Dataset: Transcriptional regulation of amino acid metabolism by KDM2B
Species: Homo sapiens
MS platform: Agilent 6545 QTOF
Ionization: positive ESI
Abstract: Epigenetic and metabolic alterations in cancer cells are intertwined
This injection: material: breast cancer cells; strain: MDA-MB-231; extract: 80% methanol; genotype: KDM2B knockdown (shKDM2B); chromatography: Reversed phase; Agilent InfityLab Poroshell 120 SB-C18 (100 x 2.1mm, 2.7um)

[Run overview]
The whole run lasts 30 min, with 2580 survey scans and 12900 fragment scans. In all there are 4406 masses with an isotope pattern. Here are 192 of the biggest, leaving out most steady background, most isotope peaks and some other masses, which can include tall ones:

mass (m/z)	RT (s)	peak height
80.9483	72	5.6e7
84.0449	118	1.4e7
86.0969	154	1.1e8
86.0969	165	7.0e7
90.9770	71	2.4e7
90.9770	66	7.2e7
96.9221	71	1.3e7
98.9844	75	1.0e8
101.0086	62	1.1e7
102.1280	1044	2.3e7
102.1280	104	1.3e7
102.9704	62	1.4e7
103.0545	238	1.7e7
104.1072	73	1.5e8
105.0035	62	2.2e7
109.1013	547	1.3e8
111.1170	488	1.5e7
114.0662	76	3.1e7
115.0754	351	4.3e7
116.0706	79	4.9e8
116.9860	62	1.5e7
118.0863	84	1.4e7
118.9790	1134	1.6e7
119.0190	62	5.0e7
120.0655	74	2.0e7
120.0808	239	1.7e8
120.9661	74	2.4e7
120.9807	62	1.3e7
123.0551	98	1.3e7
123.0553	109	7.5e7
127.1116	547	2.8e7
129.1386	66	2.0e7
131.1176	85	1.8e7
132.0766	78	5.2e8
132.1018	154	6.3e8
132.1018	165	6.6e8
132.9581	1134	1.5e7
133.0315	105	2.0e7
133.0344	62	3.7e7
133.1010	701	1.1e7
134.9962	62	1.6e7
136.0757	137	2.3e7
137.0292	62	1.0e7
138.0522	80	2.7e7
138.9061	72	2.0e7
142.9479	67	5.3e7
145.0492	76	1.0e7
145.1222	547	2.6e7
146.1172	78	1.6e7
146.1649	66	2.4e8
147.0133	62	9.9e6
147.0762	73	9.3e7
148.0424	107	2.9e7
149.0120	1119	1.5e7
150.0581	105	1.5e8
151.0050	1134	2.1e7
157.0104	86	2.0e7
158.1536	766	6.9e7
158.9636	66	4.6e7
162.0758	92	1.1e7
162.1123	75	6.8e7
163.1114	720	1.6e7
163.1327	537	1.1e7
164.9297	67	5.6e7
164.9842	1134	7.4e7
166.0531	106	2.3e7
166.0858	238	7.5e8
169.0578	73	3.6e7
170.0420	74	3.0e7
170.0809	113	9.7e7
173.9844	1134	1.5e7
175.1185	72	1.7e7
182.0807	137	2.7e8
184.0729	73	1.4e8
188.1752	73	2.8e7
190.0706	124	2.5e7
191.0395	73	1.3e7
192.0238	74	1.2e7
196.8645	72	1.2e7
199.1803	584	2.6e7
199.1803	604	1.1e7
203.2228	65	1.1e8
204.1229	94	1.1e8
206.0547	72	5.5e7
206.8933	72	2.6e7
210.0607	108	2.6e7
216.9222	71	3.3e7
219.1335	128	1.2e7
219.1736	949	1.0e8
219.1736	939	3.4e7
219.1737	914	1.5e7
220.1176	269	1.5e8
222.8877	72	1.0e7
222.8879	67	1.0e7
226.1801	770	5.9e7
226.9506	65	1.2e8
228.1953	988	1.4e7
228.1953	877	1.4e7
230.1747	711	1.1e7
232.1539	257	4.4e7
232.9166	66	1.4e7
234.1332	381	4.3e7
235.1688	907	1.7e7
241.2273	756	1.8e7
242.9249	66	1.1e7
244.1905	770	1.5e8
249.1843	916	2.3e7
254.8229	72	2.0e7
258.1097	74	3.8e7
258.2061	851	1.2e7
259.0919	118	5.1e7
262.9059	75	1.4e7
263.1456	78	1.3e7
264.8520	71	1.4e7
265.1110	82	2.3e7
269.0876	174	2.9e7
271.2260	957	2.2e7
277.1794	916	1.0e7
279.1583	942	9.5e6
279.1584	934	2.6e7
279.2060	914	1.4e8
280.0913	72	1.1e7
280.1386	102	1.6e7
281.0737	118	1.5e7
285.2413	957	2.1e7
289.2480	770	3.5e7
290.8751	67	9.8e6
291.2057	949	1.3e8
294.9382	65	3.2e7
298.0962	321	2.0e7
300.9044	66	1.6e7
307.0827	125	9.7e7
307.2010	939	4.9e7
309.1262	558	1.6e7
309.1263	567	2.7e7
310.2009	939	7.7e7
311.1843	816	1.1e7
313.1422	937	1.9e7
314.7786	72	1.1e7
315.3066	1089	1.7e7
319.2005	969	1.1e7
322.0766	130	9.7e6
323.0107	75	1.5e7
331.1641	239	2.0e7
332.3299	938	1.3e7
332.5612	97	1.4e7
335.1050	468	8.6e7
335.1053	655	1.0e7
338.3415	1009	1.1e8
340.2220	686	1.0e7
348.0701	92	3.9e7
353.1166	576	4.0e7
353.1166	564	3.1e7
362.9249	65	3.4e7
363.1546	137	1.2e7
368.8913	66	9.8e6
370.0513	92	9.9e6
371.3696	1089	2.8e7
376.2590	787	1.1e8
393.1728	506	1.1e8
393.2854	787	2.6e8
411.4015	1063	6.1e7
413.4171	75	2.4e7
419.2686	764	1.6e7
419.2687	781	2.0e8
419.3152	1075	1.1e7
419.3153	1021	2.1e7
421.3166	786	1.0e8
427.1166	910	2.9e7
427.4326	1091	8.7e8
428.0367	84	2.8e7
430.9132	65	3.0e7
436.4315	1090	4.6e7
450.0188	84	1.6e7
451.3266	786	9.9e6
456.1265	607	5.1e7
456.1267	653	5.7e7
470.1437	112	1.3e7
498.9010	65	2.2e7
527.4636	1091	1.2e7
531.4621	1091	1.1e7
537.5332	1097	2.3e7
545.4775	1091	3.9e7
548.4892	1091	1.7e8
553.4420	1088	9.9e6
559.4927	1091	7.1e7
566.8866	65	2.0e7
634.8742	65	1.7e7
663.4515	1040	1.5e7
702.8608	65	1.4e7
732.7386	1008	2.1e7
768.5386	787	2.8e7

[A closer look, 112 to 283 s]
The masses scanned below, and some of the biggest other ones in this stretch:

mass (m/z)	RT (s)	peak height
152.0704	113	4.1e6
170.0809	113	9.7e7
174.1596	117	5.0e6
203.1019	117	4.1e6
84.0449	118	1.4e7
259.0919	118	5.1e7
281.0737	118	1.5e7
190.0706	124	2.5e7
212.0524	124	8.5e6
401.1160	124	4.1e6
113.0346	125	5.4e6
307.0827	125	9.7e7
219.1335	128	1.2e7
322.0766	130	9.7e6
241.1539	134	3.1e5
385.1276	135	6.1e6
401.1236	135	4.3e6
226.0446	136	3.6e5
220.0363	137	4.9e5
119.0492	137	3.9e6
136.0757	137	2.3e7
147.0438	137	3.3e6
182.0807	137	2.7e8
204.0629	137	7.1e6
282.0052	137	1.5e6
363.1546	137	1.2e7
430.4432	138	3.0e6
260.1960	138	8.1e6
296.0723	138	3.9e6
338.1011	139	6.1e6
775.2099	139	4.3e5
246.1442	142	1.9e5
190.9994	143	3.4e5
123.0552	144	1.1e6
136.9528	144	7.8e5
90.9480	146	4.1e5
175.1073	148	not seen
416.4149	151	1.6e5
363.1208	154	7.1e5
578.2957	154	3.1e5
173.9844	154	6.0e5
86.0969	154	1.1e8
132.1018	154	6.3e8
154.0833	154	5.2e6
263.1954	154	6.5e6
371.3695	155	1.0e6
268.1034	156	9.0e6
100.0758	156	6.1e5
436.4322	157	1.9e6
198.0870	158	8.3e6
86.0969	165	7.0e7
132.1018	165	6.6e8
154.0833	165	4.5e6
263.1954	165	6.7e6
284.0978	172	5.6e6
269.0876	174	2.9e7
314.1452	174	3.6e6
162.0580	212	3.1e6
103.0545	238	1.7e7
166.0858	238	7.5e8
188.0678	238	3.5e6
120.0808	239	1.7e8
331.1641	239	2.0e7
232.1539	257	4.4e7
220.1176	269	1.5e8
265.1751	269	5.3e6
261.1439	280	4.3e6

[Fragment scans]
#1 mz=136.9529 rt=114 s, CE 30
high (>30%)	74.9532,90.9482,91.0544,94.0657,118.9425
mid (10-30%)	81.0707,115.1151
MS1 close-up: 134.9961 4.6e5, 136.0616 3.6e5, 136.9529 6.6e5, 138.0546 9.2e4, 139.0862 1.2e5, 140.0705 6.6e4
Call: Probably not a sample metabolite as such: iron adduct ion, FeCH5O4+.

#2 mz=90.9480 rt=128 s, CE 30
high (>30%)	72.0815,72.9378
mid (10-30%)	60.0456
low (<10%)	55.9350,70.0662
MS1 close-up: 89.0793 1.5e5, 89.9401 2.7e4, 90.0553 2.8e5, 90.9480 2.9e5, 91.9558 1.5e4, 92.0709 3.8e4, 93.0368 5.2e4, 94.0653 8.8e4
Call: Losses from the precursor: H2O to 72.9378. Formula: undetermined. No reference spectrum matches.

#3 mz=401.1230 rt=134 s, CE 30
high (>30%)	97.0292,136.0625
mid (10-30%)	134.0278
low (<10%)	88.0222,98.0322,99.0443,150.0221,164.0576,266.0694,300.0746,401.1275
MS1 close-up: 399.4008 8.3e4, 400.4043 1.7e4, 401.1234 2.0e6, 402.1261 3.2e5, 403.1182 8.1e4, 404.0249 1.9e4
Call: Tentatively Nc1ncnc2c1ncn2C1OC(CS(=O)CCC(N)C(=O)O)C(O)C1O (C14H20N6O6S, [M+H]+). Likely class: 5'-deoxyribonucleosides.
Candidates for C14H20N6O6S [M+H]+, with the chance of each:
- Nc1ncnc2c1ncn2C1OC(CS(=O)CCC(N)C(=O)O)C(O)C1O: 0.64
- something else: 0.36
Annotated peaks:
- 88.0222 = C3H6NS+
- 97.0292 = C5H5O2+
- 134.0278 = C4H8NO2S+
- 136.0625 = C5H6N5+
- 150.0221 = C4H8NO3S+
- 266.0694 = C9H16NO6S+
- 401.1275 = precursor

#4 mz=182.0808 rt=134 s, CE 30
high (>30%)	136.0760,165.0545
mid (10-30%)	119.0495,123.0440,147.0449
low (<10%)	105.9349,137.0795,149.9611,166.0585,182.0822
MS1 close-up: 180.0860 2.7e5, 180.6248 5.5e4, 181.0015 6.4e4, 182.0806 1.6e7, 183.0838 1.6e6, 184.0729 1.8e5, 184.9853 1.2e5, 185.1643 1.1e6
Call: C9H11NO3, seen as [M+H]+. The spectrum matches Tyrosine, NC(Cc1ccc(O)cc1)C(=O)O (MSI level 2). Stereochemistry is not determined. Class: Organic acids and derivatives / Carboxylic acids and derivatives.
Annotated peaks:
- 119.0495 = C8H7O+ (CH5NO2 lost)
- 123.0440 = C7H7O2+ (C2H5NO lost)
- 136.0760 = C8H10NO+ (CH2O2 lost)
- 147.0449 = C9H7O2+ (H2O + NH3 lost)
- 165.0545 = C9H9O3+ (NH3 lost)
- 182.0822 = precursor

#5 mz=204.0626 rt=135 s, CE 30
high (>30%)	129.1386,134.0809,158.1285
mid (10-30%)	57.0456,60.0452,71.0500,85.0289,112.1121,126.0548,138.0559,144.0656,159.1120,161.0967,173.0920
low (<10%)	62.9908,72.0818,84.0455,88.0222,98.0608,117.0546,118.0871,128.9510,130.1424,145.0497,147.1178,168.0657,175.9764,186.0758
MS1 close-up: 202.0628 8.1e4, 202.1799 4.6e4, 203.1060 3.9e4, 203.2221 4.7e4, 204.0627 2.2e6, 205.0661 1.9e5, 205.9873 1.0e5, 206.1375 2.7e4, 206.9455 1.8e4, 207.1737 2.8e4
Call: Appears at about the same time as scan 4, and together they fit one molecule, C9H11NO3, as [M+H]+ there and [M+Na]+ here. That would make the ion C9H11NNaO3+.

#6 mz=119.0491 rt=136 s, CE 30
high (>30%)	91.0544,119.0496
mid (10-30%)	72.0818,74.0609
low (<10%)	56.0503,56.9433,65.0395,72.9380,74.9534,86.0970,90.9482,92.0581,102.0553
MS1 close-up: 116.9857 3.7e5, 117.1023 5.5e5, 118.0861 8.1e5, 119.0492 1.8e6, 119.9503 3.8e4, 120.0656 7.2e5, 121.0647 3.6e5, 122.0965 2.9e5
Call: Elutes with scan 4, whose fragments include this mass, so it may be a piece formed before the scan. Without that clue: Ion formula probably C8H7O+.
Annotated peaks:
- 91.0544 = C7H7+ (CO lost)
- 119.0496 = precursor

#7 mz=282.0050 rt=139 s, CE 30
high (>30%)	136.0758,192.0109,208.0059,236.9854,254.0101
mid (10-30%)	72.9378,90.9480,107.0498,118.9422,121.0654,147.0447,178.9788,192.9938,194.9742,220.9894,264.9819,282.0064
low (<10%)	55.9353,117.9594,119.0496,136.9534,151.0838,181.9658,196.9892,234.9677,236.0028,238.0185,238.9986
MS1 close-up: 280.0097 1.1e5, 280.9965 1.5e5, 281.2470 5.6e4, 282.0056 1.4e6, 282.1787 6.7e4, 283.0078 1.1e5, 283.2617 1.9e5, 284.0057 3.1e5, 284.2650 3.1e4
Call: Losses from the precursor: CH3NO to 236.9854, C2H2O3 to 208.0059. Formula: undetermined. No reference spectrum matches.

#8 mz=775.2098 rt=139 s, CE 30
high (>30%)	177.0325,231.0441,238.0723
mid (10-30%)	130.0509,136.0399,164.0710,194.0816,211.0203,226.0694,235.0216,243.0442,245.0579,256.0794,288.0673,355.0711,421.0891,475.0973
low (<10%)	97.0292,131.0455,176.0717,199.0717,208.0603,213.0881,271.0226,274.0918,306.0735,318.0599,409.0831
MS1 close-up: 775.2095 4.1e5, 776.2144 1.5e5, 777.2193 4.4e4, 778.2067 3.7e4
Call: By mass alone: 130.0509 C5H8NO3+, 97.0292 C5H5O2+. Formula: undetermined. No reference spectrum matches.

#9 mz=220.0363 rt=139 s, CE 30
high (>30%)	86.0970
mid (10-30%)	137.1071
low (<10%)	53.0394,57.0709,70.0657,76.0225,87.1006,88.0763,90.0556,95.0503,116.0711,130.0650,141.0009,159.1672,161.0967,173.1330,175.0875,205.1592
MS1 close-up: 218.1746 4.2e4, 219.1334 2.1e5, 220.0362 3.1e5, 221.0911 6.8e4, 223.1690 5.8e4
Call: Appears at about the same time as scan 4, and together they fit one molecule, C9H11NO3, as [M+H]+ there and [M+K]+ here. So this ion is probably C9H11KNO3+.

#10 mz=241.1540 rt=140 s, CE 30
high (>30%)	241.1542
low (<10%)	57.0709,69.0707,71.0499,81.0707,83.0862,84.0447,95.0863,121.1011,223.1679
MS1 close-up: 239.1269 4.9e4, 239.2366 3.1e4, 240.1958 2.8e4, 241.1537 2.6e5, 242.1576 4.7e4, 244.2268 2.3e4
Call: Tentatively Tetrabarbital, CCCC(CC)C1(CC)C(=O)NC(=O)NC1=O (C12H20N2O3, [M+H]+). Likely class: Diazines.
Candidates for C12H20N2O3 [M+H]+, with the chance of each:
- Tetrabarbital, CCCC(CC)C1(CC)C(=O)NC(=O)NC1=O: 0.68
- Hexethal, CCCCCCC1(CC)C(=O)N=C(O)NC1=O: 0.04
- something else: 0.28
Annotated peaks:
- 57.0709 = C4H9+
- 69.0707 = C5H9+
- 71.0499 = C4H7O+
- 81.0707 = C6H9+
- 83.0862 = C6H11+
- 84.0447 = C4H6NO+
- 95.0863 = C7H11+
- 121.1011 = C9H13+
- 241.1542 = precursor

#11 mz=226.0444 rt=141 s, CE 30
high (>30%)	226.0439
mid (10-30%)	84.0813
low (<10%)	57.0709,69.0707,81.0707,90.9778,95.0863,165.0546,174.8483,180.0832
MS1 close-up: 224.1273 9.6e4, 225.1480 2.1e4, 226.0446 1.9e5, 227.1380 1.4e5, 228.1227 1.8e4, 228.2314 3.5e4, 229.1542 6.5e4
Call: Comes out with scan 4, and the two masses fit one molecule, C9H11NO3, as [M+H]+ there and [M+2Na-H]+ here. From this scan alone: Formula: undetermined. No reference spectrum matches.

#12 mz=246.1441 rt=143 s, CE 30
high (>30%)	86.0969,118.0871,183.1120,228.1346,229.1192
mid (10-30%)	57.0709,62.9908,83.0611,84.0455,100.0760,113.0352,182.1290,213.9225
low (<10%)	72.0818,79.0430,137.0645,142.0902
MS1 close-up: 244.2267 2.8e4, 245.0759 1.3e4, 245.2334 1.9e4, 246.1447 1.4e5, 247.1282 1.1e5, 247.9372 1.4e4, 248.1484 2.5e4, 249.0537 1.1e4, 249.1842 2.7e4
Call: Ion C10H20N3O4+, likely [M+H]+ of C10H19N3O4; structure open. Likely class: Carboxylic acids and derivatives.
Candidates for C10H19N3O4 [M+H]+, with the chance of each:
- Glutaminyl-Valine, CC(C)C(NC(=O)C(N)CCC(N)=O)C(=O)O: 0.45
- something else: 0.55
Annotated peaks:
- 57.0709 = C4H9+
- 72.0818 = C4H10N+
- 83.0611 = C4H7N2+
- 84.0455 = C4H6NO+
- 86.0969 = C5H12N+
- 100.0760 = C5H10NO+
- 113.0352 = C4H5N2O2+
- 118.0871 = C5H12NO2+
- 182.1290 = C9H16N3O+ (CH2O2 + H2O lost)
- 228.1346 = C10H18N3O3+ (H2O lost)
- 229.1192 = C10H17N2O4+ (NH3 lost)

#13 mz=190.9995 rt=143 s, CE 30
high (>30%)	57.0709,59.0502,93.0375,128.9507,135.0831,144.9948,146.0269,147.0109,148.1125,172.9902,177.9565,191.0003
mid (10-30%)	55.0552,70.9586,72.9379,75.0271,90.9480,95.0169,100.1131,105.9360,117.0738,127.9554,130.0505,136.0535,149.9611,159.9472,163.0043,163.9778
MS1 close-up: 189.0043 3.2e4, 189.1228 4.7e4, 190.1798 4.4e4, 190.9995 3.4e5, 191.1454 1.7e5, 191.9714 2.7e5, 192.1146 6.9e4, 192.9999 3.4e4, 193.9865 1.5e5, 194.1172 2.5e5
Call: Losses from the precursor: H2O to 172.9902, CO2 to 147.0109, CH2O2 to 144.9948. Formula: undetermined. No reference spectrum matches.

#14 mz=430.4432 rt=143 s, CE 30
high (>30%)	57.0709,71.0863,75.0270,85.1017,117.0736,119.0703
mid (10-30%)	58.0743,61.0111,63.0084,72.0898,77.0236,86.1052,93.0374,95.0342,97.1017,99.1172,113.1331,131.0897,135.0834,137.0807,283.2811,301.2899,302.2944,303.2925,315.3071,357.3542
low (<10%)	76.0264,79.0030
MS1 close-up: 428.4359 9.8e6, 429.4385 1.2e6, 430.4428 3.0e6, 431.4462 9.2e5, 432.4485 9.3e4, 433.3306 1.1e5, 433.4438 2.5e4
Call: By mass alone: 119.0703 C5H11O3+, 113.1331 C8H17+, 99.1172 C7H15+, 97.1017 C7H13+, 85.1017 C6H13+, 77.0236 C2H5O3+, 71.0863 C5H11+. Formula: undetermined. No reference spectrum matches.

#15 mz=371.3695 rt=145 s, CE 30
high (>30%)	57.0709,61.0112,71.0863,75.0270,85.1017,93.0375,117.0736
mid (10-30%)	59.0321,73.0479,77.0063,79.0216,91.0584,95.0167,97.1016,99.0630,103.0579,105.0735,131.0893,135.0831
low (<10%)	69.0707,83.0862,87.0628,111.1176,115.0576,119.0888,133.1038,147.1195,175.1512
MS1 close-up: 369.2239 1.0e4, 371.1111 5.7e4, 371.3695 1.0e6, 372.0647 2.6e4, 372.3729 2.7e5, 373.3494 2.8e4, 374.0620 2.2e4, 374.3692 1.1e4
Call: By mass alone: 111.1176 C8H15+, 97.1016 C7H13+, 85.1017 C6H13+, 83.0862 C6H11+, 71.0863 C5H11+, 69.0707 C5H9+. Formula: undetermined. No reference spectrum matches.

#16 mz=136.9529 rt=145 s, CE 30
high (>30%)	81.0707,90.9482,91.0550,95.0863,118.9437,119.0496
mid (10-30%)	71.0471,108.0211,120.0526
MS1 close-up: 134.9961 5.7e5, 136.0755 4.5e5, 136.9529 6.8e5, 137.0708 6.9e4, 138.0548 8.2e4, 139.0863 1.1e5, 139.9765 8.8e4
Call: Probably not a sample metabolite as such: iron adduct ion, FeCH5O4+.

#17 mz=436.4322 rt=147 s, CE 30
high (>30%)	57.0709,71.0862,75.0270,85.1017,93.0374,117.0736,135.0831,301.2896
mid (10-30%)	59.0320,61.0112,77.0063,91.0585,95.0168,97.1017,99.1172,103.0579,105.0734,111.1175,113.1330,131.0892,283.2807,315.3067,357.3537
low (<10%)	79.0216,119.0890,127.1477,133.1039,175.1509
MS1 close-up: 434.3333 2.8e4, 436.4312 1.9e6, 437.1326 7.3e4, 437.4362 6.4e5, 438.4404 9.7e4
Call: By mass alone: 113.1330 C8H17+, 111.1175 C8H15+, 99.1172 C7H15+, 97.1017 C7H13+, 85.1017 C6H13+, 71.0862 C5H11+. Formula: undetermined. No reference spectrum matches.

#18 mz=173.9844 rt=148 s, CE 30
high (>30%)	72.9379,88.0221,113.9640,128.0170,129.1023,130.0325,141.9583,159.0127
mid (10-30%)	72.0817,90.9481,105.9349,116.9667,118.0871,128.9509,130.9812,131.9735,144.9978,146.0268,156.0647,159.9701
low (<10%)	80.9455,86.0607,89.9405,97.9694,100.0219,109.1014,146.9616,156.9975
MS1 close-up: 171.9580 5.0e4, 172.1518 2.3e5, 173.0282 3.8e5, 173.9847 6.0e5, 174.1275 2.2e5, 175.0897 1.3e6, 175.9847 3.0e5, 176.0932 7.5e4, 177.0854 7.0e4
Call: Reads as inorganic or metal-containing ion.

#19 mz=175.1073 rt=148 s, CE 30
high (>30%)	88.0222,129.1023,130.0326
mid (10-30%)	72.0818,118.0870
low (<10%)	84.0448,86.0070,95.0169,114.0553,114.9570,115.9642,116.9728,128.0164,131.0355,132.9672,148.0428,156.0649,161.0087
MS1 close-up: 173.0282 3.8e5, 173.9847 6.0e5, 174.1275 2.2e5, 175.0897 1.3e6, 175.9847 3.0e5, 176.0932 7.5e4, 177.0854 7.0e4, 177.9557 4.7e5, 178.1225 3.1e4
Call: Ion formula C7H15N2O3+; adduct and structure open. Some main peaks are unassigned, so the spectrum may be mixed.

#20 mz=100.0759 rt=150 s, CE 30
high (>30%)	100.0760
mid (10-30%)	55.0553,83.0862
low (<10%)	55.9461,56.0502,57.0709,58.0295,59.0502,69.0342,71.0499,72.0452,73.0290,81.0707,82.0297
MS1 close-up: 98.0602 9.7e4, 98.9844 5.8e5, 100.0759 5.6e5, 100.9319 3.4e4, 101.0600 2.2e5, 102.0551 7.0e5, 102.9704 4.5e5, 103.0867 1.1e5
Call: Ion formula C5H10NO+; adduct and structure open. A better scan would help confirm this.
Annotated peaks:
- 55.0553 = C4H7+ (CH3NO lost)
- 56.0502 = C3H6N+ (C2H4O lost)
- 57.0709 = C4H9+ (HNCO lost)
- 58.0295 = C2H4NO+ (C3H6 lost)
- 59.0502 = C3H7O+ (C2H3N lost)
- 69.0342 = C4H5O+ (CH5N lost)
- 71.0499 = C4H7O+ (CH3N lost)
- 72.0452 = C3H6NO+ (C2H4 lost)
- 100.0760 = precursor

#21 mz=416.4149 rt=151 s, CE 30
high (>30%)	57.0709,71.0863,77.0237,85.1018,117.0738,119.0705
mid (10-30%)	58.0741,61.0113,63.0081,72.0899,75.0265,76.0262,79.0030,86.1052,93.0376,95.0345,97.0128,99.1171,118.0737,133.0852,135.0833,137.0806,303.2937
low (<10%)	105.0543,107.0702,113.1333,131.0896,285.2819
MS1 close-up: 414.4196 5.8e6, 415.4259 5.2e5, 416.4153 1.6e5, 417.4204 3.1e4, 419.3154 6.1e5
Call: By mass alone: 119.0705 C5H11O3+, 113.1333 C8H17+, 107.0702 C4H11O3+, 99.1171 C7H15+, 85.1018 C6H13+, 77.0237 C2H5O3+, 71.0863 C5H11+. Formula: undetermined. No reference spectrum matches.

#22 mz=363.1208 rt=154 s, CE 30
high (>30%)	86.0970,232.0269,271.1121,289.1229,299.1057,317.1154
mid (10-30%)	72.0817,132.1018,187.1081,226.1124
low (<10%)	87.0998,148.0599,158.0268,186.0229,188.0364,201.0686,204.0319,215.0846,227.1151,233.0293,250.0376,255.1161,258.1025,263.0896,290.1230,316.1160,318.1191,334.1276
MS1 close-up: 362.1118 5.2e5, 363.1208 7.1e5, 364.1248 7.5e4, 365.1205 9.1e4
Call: Losses from the precursor: CH2O2 + H2O to 299.1057, C2H2O3 to 289.1229. By mass alone: 86.0970 C5H12N+. Often a marker: 86.0970 (leucine or isoleucine immonium); isomers are possible. Formula: undetermined. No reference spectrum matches.

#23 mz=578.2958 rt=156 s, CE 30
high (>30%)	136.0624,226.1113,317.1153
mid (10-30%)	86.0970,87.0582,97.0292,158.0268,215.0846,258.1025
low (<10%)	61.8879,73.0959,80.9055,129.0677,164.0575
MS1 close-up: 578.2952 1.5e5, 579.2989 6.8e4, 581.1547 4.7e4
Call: By mass alone: 164.0575 C6H6N5O+, 136.0624 C5H6N5+, 97.0292 C5H5O2+, 86.0970 C5H12N+. Often a marker: 136.0624 (protonated adenine); isomers are possible. Formula: undetermined. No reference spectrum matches.

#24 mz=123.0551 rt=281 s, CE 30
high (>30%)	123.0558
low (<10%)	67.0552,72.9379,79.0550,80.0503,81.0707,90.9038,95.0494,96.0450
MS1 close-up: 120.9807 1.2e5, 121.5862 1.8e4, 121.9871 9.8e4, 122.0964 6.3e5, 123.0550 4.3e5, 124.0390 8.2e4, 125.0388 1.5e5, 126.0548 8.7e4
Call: Likely Nicotinamide, NC(=O)c1cccnc1 or a close isomer (C6H6N2O, [M+H]+).

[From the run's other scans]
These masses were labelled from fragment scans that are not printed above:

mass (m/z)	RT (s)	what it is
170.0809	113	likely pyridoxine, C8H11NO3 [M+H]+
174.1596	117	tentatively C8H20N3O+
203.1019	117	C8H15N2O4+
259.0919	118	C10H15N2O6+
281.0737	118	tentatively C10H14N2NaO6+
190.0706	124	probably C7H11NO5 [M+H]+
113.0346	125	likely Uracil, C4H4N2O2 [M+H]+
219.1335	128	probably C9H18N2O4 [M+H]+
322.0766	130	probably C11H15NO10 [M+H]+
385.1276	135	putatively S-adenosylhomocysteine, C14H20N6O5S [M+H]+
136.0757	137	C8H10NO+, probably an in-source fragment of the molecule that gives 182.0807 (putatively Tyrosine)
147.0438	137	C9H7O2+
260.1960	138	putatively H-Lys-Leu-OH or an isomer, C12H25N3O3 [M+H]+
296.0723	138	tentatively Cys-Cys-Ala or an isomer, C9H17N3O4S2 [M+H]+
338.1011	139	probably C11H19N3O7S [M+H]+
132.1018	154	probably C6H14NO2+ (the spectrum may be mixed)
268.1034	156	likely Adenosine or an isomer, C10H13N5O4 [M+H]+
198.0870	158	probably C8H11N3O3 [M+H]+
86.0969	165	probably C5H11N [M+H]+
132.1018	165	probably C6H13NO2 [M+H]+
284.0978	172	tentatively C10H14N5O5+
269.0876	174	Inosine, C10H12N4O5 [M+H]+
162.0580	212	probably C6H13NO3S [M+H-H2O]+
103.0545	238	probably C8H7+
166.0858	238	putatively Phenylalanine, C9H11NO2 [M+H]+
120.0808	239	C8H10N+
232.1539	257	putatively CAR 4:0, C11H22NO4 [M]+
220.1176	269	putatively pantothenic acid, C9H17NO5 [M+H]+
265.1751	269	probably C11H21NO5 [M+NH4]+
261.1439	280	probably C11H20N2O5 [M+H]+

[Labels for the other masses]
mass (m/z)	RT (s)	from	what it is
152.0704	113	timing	probably [M+H-H2O]+ of the molecule that gives 170.0809 (likely pyridoxine)
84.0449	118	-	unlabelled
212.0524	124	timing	probably [M+Na]+ of the molecule that gives 190.0706 (C7H11NO5)
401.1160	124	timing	probably [2M+Na]+ of the molecule that gives 190.0706 (C7H11NO5)
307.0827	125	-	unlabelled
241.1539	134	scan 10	tentatively Tetrabarbital, C12H20N2O3 [M+H]+
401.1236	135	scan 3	tentatively Nc1ncnc2c1ncn2C1OC(CS(=O)CCC(N)C(=O)O)C(O)C1O, C14H20N6O6S [M+H]+
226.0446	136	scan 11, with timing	probably [M+2Na-H]+ of the molecule that gives 182.0807 (putatively Tyrosine)
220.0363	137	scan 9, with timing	probably [M+K]+ of the molecule that gives 182.0807 (putatively Tyrosine)
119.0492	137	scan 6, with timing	C8H7O+, probably an in-source fragment of the molecule that gives 182.0807 (putatively Tyrosine)
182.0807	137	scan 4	putatively Tyrosine, C9H11NO3 [M+H]+
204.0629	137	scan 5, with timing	probably [M+Na]+ of the molecule that gives 182.0807 (putatively Tyrosine)
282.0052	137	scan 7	unlabelled
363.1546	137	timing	probably [2M+H]+ of the molecule that gives 182.0807 (putatively Tyrosine)
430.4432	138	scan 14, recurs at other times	unlabelled (perhaps background, or a peak's tail)
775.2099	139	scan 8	unlabelled
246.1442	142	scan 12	probably C10H19N3O4 [M+H]+
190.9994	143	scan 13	unlabelled
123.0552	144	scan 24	likely Nicotinamide or an isomer, C6H6N2O [M+H]+
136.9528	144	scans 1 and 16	probably an iron adduct ion
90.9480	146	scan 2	unlabelled
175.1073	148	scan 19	probably C7H15N2O3+ (the spectrum may be mixed) (not in the survey scan, so doubtful)
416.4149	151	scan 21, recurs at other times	unlabelled (perhaps background, or a peak's tail)
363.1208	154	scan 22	unlabelled
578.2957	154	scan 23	unlabelled
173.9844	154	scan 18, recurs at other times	probably an inorganic or metal-containing ion (perhaps background, or a peak's tail)
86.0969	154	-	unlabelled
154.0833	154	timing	probably [M+Na]+ of the molecule that gives 132.1018 (C6H13NO2)
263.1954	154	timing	probably [2M+H]+ of the molecule that gives 132.1018 (C6H13NO2)
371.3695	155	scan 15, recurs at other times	unlabelled (perhaps background, or a peak's tail)
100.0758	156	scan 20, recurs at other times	probably C5H10NO+ (perhaps background, or a peak's tail)
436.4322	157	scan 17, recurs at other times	unlabelled (perhaps background, or a peak's tail)
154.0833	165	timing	probably [M+Na]+ of the molecule that gives 132.1018 (C6H13NO2)
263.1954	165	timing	probably [2M+H]+ of the molecule that gives 132.1018 (C6H13NO2)
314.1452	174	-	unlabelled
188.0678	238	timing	probably [M+Na]+ of the molecule that gives 166.0858 (putatively Phenylalanine)
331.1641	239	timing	probably [2M+H]+ of the molecule that gives 166.0858 (putatively Phenylalanine)

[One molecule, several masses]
- At 113 s, 2 masses probably come from one molecule, likely pyridoxine (C8H11NO3): 170.0809 [M+H]+ and 152.0704 [M+H-H2O]+.
- At 124 s, 3 masses probably come from one molecule, C7H11NO5: 190.0706 [M+H]+, 212.0524 [M+Na]+ and 401.1160 [2M+Na]+.
- At 137 s, 7 masses probably come from one molecule, putatively Tyrosine (C9H11NO3): 182.0807 [M+H]+, 204.0629 [M+Na]+, 220.0363 [M+K]+, 226.0446 [M+2Na-H]+, 363.1546 [2M+H]+, 119.0492 fragment and 136.0757 fragment.
- At 154 s, 3 masses probably come from one molecule, C6H13NO2: 132.1018 [M+H]+, 154.0833 [M+Na]+ and 263.1954 [2M+H]+.
- At 165 s, 3 masses probably come from one molecule, C6H13NO2: 132.1018 [M+H]+, 154.0833 [M+Na]+ and 263.1954 [2M+H]+.
- At 238 s, 3 masses probably come from one molecule, putatively Phenylalanine (C9H11NO2): 166.0858 [M+H]+, 188.0678 [M+Na]+ and 331.1641 [2M+H]+.